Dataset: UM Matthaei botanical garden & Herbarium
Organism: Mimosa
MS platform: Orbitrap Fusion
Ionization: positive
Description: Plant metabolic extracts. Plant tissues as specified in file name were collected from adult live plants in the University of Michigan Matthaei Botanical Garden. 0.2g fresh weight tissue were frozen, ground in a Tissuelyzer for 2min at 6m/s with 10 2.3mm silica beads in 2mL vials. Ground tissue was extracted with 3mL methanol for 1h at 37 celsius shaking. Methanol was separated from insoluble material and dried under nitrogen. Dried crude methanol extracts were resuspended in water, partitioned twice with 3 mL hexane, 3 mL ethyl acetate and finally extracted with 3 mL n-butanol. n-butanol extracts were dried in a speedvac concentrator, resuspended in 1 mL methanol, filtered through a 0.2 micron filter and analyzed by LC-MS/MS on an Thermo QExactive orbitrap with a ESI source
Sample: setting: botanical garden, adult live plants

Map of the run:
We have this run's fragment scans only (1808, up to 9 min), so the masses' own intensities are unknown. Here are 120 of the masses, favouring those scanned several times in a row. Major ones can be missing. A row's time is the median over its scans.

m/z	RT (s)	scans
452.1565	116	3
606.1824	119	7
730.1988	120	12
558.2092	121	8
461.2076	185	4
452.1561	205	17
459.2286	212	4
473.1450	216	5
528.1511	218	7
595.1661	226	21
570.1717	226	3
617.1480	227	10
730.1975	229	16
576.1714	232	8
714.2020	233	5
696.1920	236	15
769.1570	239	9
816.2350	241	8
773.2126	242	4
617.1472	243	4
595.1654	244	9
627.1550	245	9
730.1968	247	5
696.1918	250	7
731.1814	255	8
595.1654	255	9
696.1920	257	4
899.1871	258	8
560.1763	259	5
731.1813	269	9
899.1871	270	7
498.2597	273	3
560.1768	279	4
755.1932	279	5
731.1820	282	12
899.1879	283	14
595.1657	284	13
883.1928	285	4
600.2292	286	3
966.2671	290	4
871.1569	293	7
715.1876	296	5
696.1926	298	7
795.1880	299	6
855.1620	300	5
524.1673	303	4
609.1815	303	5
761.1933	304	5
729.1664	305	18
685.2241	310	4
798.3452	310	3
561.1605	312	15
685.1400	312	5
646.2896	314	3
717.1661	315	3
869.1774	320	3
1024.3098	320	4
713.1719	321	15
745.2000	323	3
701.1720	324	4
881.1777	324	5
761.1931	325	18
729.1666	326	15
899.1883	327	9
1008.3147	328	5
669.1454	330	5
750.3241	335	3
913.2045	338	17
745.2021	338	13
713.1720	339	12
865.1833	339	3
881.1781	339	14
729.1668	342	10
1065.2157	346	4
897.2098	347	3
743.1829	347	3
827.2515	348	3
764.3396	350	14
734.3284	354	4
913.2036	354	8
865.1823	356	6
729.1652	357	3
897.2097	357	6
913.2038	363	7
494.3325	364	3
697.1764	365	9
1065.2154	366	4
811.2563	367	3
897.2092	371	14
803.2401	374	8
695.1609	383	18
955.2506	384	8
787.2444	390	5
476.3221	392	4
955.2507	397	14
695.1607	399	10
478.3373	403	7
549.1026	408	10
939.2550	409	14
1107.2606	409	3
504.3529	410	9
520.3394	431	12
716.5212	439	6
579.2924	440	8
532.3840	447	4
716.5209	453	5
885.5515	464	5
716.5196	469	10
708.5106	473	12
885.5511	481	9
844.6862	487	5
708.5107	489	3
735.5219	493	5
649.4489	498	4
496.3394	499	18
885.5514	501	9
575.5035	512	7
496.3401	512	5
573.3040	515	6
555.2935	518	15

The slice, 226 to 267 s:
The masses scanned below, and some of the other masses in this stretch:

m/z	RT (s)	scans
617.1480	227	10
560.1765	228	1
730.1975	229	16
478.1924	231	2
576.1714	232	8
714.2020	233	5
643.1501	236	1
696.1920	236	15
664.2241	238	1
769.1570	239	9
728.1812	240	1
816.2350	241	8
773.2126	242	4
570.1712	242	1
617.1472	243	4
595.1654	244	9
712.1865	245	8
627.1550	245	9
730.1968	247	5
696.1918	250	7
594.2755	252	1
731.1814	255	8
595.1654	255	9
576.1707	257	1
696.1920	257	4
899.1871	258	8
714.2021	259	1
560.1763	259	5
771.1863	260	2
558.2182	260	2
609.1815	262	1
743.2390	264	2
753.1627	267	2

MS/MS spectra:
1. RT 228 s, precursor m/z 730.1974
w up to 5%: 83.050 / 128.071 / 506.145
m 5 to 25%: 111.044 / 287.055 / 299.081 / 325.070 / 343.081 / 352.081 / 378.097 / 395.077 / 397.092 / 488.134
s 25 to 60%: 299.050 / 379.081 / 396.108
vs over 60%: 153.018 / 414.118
Tentative composition C34H36NO17+. (p = 0.82)

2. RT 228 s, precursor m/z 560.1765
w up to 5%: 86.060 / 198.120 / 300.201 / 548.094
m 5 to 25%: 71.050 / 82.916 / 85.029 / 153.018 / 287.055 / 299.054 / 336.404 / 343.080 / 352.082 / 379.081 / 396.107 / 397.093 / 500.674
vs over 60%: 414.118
Assigned product ions: 397.093 C21H17O8+, 287.055 C15H11O6+. Ion formula C27H30NO12+; adduct and structure open. (p = 0.95)

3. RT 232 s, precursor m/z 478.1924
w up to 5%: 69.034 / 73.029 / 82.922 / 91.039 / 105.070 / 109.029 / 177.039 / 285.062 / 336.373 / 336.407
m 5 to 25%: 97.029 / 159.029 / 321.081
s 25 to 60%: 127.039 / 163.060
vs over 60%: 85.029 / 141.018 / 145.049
Level 3: related to the [M+NH4]+ ion of Phenylethyl primeveroside, OC1COC(OCC2OC(OCCc3ccccc3)C(O)C(O)C2O)C(O)C1O, with +CO2 (+43.9898 Da). Formula C20H28O12, [M+NH4]+. The link is tentative.

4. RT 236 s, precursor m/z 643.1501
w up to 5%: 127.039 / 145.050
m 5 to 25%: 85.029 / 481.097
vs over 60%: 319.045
Myricetin 3,3'-digalactoside, O=c1c(OC2OC(CO)C(O)C(O)C2O)c(-c2cc(O)c(O)c(OC3OC(CO)C(O)C(O)C3O)c2)oc2cc(O)cc(O)c12 or a close isomer (C27H30O18, [M+H]+). (p = 0.92) Likely class: Flavonoids.

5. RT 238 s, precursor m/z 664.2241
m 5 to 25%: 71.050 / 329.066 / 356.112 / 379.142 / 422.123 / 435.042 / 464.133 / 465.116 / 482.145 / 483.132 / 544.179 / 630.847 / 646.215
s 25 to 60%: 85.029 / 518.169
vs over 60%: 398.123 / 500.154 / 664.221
Neutral losses: C6H10O4 to 518.169. Tentative formulas, best first: C31H38NO15+ 0.79. Under C31H38NO15+: fragments: 518.169 C25H28NO11+, 482.145 C25H24NO9+, 85.029 C4H5O2+, 71.050 C4H7O+. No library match.

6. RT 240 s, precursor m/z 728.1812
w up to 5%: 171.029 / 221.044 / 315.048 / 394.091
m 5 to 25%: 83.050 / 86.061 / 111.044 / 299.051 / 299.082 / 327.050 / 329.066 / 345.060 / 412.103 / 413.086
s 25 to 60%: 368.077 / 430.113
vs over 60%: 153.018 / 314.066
Assigned ions: 430.113 C21H20NO9+, 368.077 C19H14NO7+, 329.066 C17H13O7+, 327.050 C17H11O7+, 314.066 C16H12NO6+, 86.061 C4H8NO+. Tentative composition C34H34NO17+. (p = 0.73)

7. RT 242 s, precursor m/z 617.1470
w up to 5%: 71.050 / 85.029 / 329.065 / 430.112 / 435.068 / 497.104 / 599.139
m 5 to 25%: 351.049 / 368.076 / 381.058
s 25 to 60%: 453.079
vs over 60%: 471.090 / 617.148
Neutral losses: C6H10O4 to 471.090. Likely 2''-O-rhamnosylisoorietin, CC1OC(OC2C(c3c(O)cc4oc(-c5ccc(O)c(O)c5)cc(=O)c4c3O)OC(CO)C(O)C2O)C(O)C(O)C1O or a close isomer (C27H30O15, [M+Na]+). (p = 0.89).
Structure candidates for C27H30O15 [M+Na]+, most likely first: 2''-O-rhamnosylisoorietin, CC1OC(OC2C(c3c(O)cc4oc(-c5ccc(O)c(O)c5)cc(=O)c4c3O)OC(CO)C(O)C2O)C(O)C(O)C1O (0.26); Orientin 2''-O-rhamnoside, CC1OC(OC2C(c3c(O)cc(O)c4c(=O)cc(-c5ccc(O)c(O)c5)oc34)OC(CO)C(O)C2O)C(O)C(O)C1O (0.06); CC1OC(OC2C(c3c(O)cc(O)c4c(=O)c(O)c(-c5ccc(O)cc5)oc34)OC(CO)C(O)C2O)C(O)C(O)C1O (0.03); not listed (0.65)

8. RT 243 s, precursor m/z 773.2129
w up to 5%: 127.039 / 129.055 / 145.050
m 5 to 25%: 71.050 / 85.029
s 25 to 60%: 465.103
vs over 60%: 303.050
Likely formula C33H40O21 ([M+H]+, ion C33H41O21+). (p = 1.00).
Structure candidates for C33H40O21 [M+H]+, most likely first: CC1OC(OC2C(Oc3c(-c4ccc(O)c(O)c4)oc4cc(OC5OC(CO)C(O)C(O)C5O)cc(O)c4c3=O)OC(CO)C(O)C2O)C(O)C(O)C1O (0.08); CC1OC(OCC2OC(Oc3c(-c4ccc(O)cc4)oc4cc(O)c(OC5OC(CO)C(O)C(O)C5O)c(O)c4c3=O)C(O)C(O)C2O)C(O)C(O)C1O (0.04); CC1OC(OCC2OC(Oc3cc(O)c4c(=O)c(OC5OC(CO)C(O)C(O)C5O)c(-c5ccc(O)c(O)c5)oc4c3)C(O)C(O)C2O)C(O)C(O)C1O (0.03); not listed (0.85)

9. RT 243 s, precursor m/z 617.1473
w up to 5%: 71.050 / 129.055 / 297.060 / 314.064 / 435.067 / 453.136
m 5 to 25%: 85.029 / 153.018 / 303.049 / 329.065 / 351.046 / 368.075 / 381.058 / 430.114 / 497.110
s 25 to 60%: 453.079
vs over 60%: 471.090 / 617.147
Assigned product ions: 471.090 C21H20NaO11+, 453.079 C21H18NaO10+, 329.065 C15H14NaO7+. Tentatively Orientin 2''-O-rhamnoside, CC1OC(OC2C(c3c(O)cc(O)c4c(=O)cc(-c5ccc(O)c(O)c5)oc34)OC(CO)C(O)C2O)C(O)C(O)C1O or a related isomer (C27H30O15, [M+Na]+). (p = 0.52). Likely class: Flavonoids.
Structure candidates for C27H30O15 [M+Na]+, most likely first: Orientin 2''-O-rhamnoside, CC1OC(OC2C(c3c(O)cc(O)c4c(=O)cc(-c5ccc(O)c(O)c5)oc34)OC(CO)C(O)C2O)C(O)C(O)C1O (0.09); CC1OC(OC2C(c3c(O)cc(O)c4c(=O)c(O)c(-c5ccc(O)cc5)oc34)OC(CO)C(O)C2O)C(O)C(O)C1O (0.05); not listed (0.86)

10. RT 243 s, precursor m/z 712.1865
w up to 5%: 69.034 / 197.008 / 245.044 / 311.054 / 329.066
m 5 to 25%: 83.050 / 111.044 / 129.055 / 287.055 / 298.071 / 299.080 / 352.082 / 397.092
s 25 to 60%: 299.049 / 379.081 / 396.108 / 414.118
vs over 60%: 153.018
Tentative composition C34H34NO16+. Another ion of the same compound would help confirm this. (p = 0.78)

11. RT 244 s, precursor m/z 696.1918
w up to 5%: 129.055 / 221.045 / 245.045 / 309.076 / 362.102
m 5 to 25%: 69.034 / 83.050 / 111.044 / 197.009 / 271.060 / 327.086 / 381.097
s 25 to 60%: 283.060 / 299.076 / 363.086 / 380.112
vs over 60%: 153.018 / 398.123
Assigned product ions: 398.123 C21H20NO7+, 381.097 C21H17O7+, 363.086 C21H15O6+, 299.076 C13H15O8+, 283.060 C16H11O5+, 111.044 C6H7O2+. Tentative composition C34H34NO15+. (p = 0.66)

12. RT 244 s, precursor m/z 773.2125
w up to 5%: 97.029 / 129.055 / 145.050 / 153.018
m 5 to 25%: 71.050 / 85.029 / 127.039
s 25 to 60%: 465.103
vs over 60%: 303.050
Peaks explained: 465.103 C21H21O12+, 303.050 C15H11O7+, 129.055 C6H9O3+, 127.039 C6H7O3+, 85.029 C4H5O2+, 71.050 C4H7O+. Likely formula C33H40O21 ([M+H]+, ion C33H41O21+). (p = 0.99). Likely class: Flavonoids.
Structure candidates for C33H40O21 [M+H]+, most likely first: CC1OC(OC2C(Oc3c(-c4ccc(O)c(O)c4)oc4cc(OC5OC(CO)C(O)C(O)C5O)cc(O)c4c3=O)OC(CO)C(O)C2O)C(O)C(O)C1O (0.08); CC1OC(OCC2OC(Oc3c(-c4ccc(O)cc4)oc4cc(O)c(OC5OC(CO)C(O)C(O)C5O)c(O)c4c3=O)C(O)C(O)C2O)C(O)C(O)C1O (0.04); CC1OC(OCC2OC(Oc3cc(O)c4c(=O)c(OC5OC(CO)C(O)C(O)C5O)c(-c5ccc(O)c(O)c5)oc4c3)C(O)C(O)C2O)C(O)C(O)C1O (0.03); not listed (0.85)

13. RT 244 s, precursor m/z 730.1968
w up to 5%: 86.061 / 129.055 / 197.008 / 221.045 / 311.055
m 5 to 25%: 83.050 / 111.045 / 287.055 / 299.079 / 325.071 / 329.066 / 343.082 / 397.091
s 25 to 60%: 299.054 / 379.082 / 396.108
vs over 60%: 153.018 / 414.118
Fragment formulas: 396.108 C21H18NO7+, 379.082 C21H15O7+, 325.071 C18H13O6+. Tentative composition C34H36NO17+. (p = 0.82)

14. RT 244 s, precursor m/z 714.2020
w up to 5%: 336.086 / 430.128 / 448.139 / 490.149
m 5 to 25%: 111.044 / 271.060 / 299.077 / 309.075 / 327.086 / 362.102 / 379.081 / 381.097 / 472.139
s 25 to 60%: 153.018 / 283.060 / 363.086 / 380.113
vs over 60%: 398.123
Low-mass fragments fit 111.044 C6H7O2+. Tentative formulas, best first: C27H41NO19P+ 0.27. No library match.

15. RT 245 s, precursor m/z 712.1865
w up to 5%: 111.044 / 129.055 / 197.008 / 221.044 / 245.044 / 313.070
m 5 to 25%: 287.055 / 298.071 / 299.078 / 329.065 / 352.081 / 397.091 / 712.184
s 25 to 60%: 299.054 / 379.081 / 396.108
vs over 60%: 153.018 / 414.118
Tentative composition C34H34NO16+. Another ion of the same compound would help confirm this. (p = 0.81)

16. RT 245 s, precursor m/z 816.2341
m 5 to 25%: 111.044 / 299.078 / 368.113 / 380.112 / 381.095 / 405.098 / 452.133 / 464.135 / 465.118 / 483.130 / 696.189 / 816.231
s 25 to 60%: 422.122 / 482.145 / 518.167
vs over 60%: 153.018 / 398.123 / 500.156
Tentative composition C38H42NO19+. Another ion of the same compound would help confirm this. (p = 0.58)

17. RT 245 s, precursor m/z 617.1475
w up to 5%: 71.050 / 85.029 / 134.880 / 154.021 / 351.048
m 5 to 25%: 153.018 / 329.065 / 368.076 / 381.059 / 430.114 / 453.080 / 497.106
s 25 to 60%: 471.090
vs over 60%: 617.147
Assigned ions: 471.090 C21H20NaO11+, 453.080 C21H18NaO10+. Tentatively Orientin 2''-O-rhamnoside, CC1OC(OC2C(c3c(O)cc(O)c4c(=O)cc(-c5ccc(O)c(O)c5)oc34)OC(CO)C(O)C2O)C(O)C(O)C1O or a related isomer (C27H30O15, [M+Na]+). (p = 0.52). Likely class: Flavonoids.
Structure candidates for C27H30O15 [M+Na]+, most likely first: Orientin 2''-O-rhamnoside, CC1OC(OC2C(c3c(O)cc(O)c4c(=O)cc(-c5ccc(O)c(O)c5)oc34)OC(CO)C(O)C2O)C(O)C(O)C1O (0.09); CC1OC(OC2C(c3c(O)cc(O)c4c(=O)c(O)c(-c5ccc(O)cc5)oc34)OC(CO)C(O)C2O)C(O)C(O)C1O (0.05); not listed (0.86)

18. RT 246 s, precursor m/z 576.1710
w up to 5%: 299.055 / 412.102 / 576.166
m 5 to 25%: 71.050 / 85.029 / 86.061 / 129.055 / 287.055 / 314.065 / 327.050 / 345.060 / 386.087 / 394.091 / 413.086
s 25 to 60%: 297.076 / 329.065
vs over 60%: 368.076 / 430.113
Fragments: 430.113 C21H20NO9+, 368.076 C19H14NO7+, 327.050 C17H11O7+, 297.076 C17H13O5+, 85.029 C4H5O2+, 71.050 C4H7O+. Tentative composition C27H30NO13+. (p = 0.68)

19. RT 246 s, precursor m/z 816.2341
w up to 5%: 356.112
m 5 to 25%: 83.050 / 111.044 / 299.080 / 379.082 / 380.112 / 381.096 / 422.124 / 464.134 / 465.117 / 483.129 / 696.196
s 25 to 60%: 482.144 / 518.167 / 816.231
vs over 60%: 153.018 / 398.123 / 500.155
Low-mass fragments fit 111.044 C6H7O2+, 83.050 C5H7O+. Formula: undetermined. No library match.

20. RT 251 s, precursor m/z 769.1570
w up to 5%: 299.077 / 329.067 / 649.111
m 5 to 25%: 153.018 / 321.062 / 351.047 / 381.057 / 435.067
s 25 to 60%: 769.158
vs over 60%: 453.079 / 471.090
Assigned ions: 471.090 C21H20NaO11+, 453.079 C21H18NaO10+, 321.062 C15H13O8+. Likely formula C34H34O19 ([M+Na]+, ion C34H34NaO19+). (p = 0.99) Likely class: Flavonoids.

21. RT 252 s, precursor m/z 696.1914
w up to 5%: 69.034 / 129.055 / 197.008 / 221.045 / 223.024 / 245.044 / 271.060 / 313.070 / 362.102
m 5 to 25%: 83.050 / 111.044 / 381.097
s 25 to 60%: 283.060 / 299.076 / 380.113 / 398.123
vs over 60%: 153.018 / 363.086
Peaks explained: 398.123 C21H20NO7+, 363.086 C21H15O6+, 283.060 C16H11O5+. Tentative composition C34H34NO15+. (p = 0.66)

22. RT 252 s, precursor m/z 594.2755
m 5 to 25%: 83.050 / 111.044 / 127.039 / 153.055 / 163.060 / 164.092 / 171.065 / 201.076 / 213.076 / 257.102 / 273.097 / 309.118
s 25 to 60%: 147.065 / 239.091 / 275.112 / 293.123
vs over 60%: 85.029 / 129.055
Ion formula C26H44NO14+; adduct and structure open. (p = 1.00)

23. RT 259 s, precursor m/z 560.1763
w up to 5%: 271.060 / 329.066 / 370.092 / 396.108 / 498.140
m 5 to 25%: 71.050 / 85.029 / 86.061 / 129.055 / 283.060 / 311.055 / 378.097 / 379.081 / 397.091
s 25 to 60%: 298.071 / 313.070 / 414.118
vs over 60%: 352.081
Likely formula C27H29NO12 ([M+H]+, ion C27H30NO12+). (p = 0.92) Likely class: Flavonoids.

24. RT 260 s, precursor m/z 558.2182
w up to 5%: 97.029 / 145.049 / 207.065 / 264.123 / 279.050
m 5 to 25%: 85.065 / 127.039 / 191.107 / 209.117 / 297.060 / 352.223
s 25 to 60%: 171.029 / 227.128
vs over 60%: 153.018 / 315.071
Peaks explained: 297.060 C13H13O8+, 227.128 C12H19O4+, 209.117 C12H17O3+, 171.029 C7H7O5+. Likely formula C25H32O13 ([M+NH4]+, ion C25H36NO13+). (p = 0.99). Likely class: Fatty Acyls.
Structure candidates for C25H32O13 [M+NH4]+, most likely first: O=C(O)CC1CCC(=O)C1CC=CCCOC1OC(COC(=O)c2cc(O)c(O)c(O)c2)C(O)C(O)C1O (0.16); CC(C=CCC1C(=O)CCC1CC(=O)O)OC1OC(COC(=O)c2cc(O)c(O)c(O)c2)C(O)C(O)C1O (0.04); not listed (0.80)

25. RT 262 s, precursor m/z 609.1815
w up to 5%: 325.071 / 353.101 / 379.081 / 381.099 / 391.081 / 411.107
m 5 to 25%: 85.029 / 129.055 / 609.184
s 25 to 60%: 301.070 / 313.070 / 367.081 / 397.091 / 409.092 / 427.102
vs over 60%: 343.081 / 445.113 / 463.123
Ion formula C28H33O15+; adduct and structure open.

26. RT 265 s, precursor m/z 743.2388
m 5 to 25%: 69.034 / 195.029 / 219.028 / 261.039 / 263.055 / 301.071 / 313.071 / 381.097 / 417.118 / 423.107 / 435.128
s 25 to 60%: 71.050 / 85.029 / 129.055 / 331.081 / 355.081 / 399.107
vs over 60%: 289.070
Likely formula C33H42O19 ([M+H]+, ion C33H43O19+). (p = 0.99) Likely class: Flavonoids.

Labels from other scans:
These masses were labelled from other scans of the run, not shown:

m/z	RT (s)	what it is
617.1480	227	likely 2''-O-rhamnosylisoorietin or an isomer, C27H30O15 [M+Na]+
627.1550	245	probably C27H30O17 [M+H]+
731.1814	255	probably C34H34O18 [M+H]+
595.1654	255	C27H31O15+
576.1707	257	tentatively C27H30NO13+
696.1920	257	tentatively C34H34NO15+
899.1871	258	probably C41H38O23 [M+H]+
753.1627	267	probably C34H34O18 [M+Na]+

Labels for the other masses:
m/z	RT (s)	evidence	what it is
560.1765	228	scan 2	C27H30NO12+
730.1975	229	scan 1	tentatively C34H36NO17+
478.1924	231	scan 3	probably C20H28O12 [M+NH4]+
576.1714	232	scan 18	tentatively C27H30NO13+
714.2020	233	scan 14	no label
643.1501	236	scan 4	Myricetin 3,3'-digalactoside or an isomer, C27H30O18 [M+H]+
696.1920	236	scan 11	tentatively C34H34NO15+
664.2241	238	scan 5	no label
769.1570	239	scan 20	probably C34H34O19 [M+Na]+
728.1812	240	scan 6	tentatively C34H34NO17+
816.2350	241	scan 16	tentatively C38H42NO19+
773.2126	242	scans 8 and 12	probably C33H40O21 [M+H]+
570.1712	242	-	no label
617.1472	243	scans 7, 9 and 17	likely 2''-O-rhamnosylisoorietin or an isomer, C27H30O15 [M+Na]+
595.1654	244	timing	probably [M+H]+ of the molecule that gives 617.1472 (likely 2''-O-rhamnosylisoorietin or an isomer)
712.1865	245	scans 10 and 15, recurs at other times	tentatively C34H34NO16+ (perhaps background, or a peak's tail)
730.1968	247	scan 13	tentatively C34H36NO17+
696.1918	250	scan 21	tentatively C34H34NO15+
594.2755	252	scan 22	C26H44NO14+
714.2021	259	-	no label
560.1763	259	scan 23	probably C27H29NO12 [M+H]+
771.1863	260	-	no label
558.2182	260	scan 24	probably C25H32O13 [M+NH4]+
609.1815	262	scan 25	probably C28H33O15+
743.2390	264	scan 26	probably C33H42O19 [M+H]+

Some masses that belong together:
- At 243 s, 2 masses probably come from one molecule, likely 2''-O-rhamnosylisoorietin or an isomer (C27H30O15): 617.1472 [M+Na]+ and 595.1654 [M+H]+.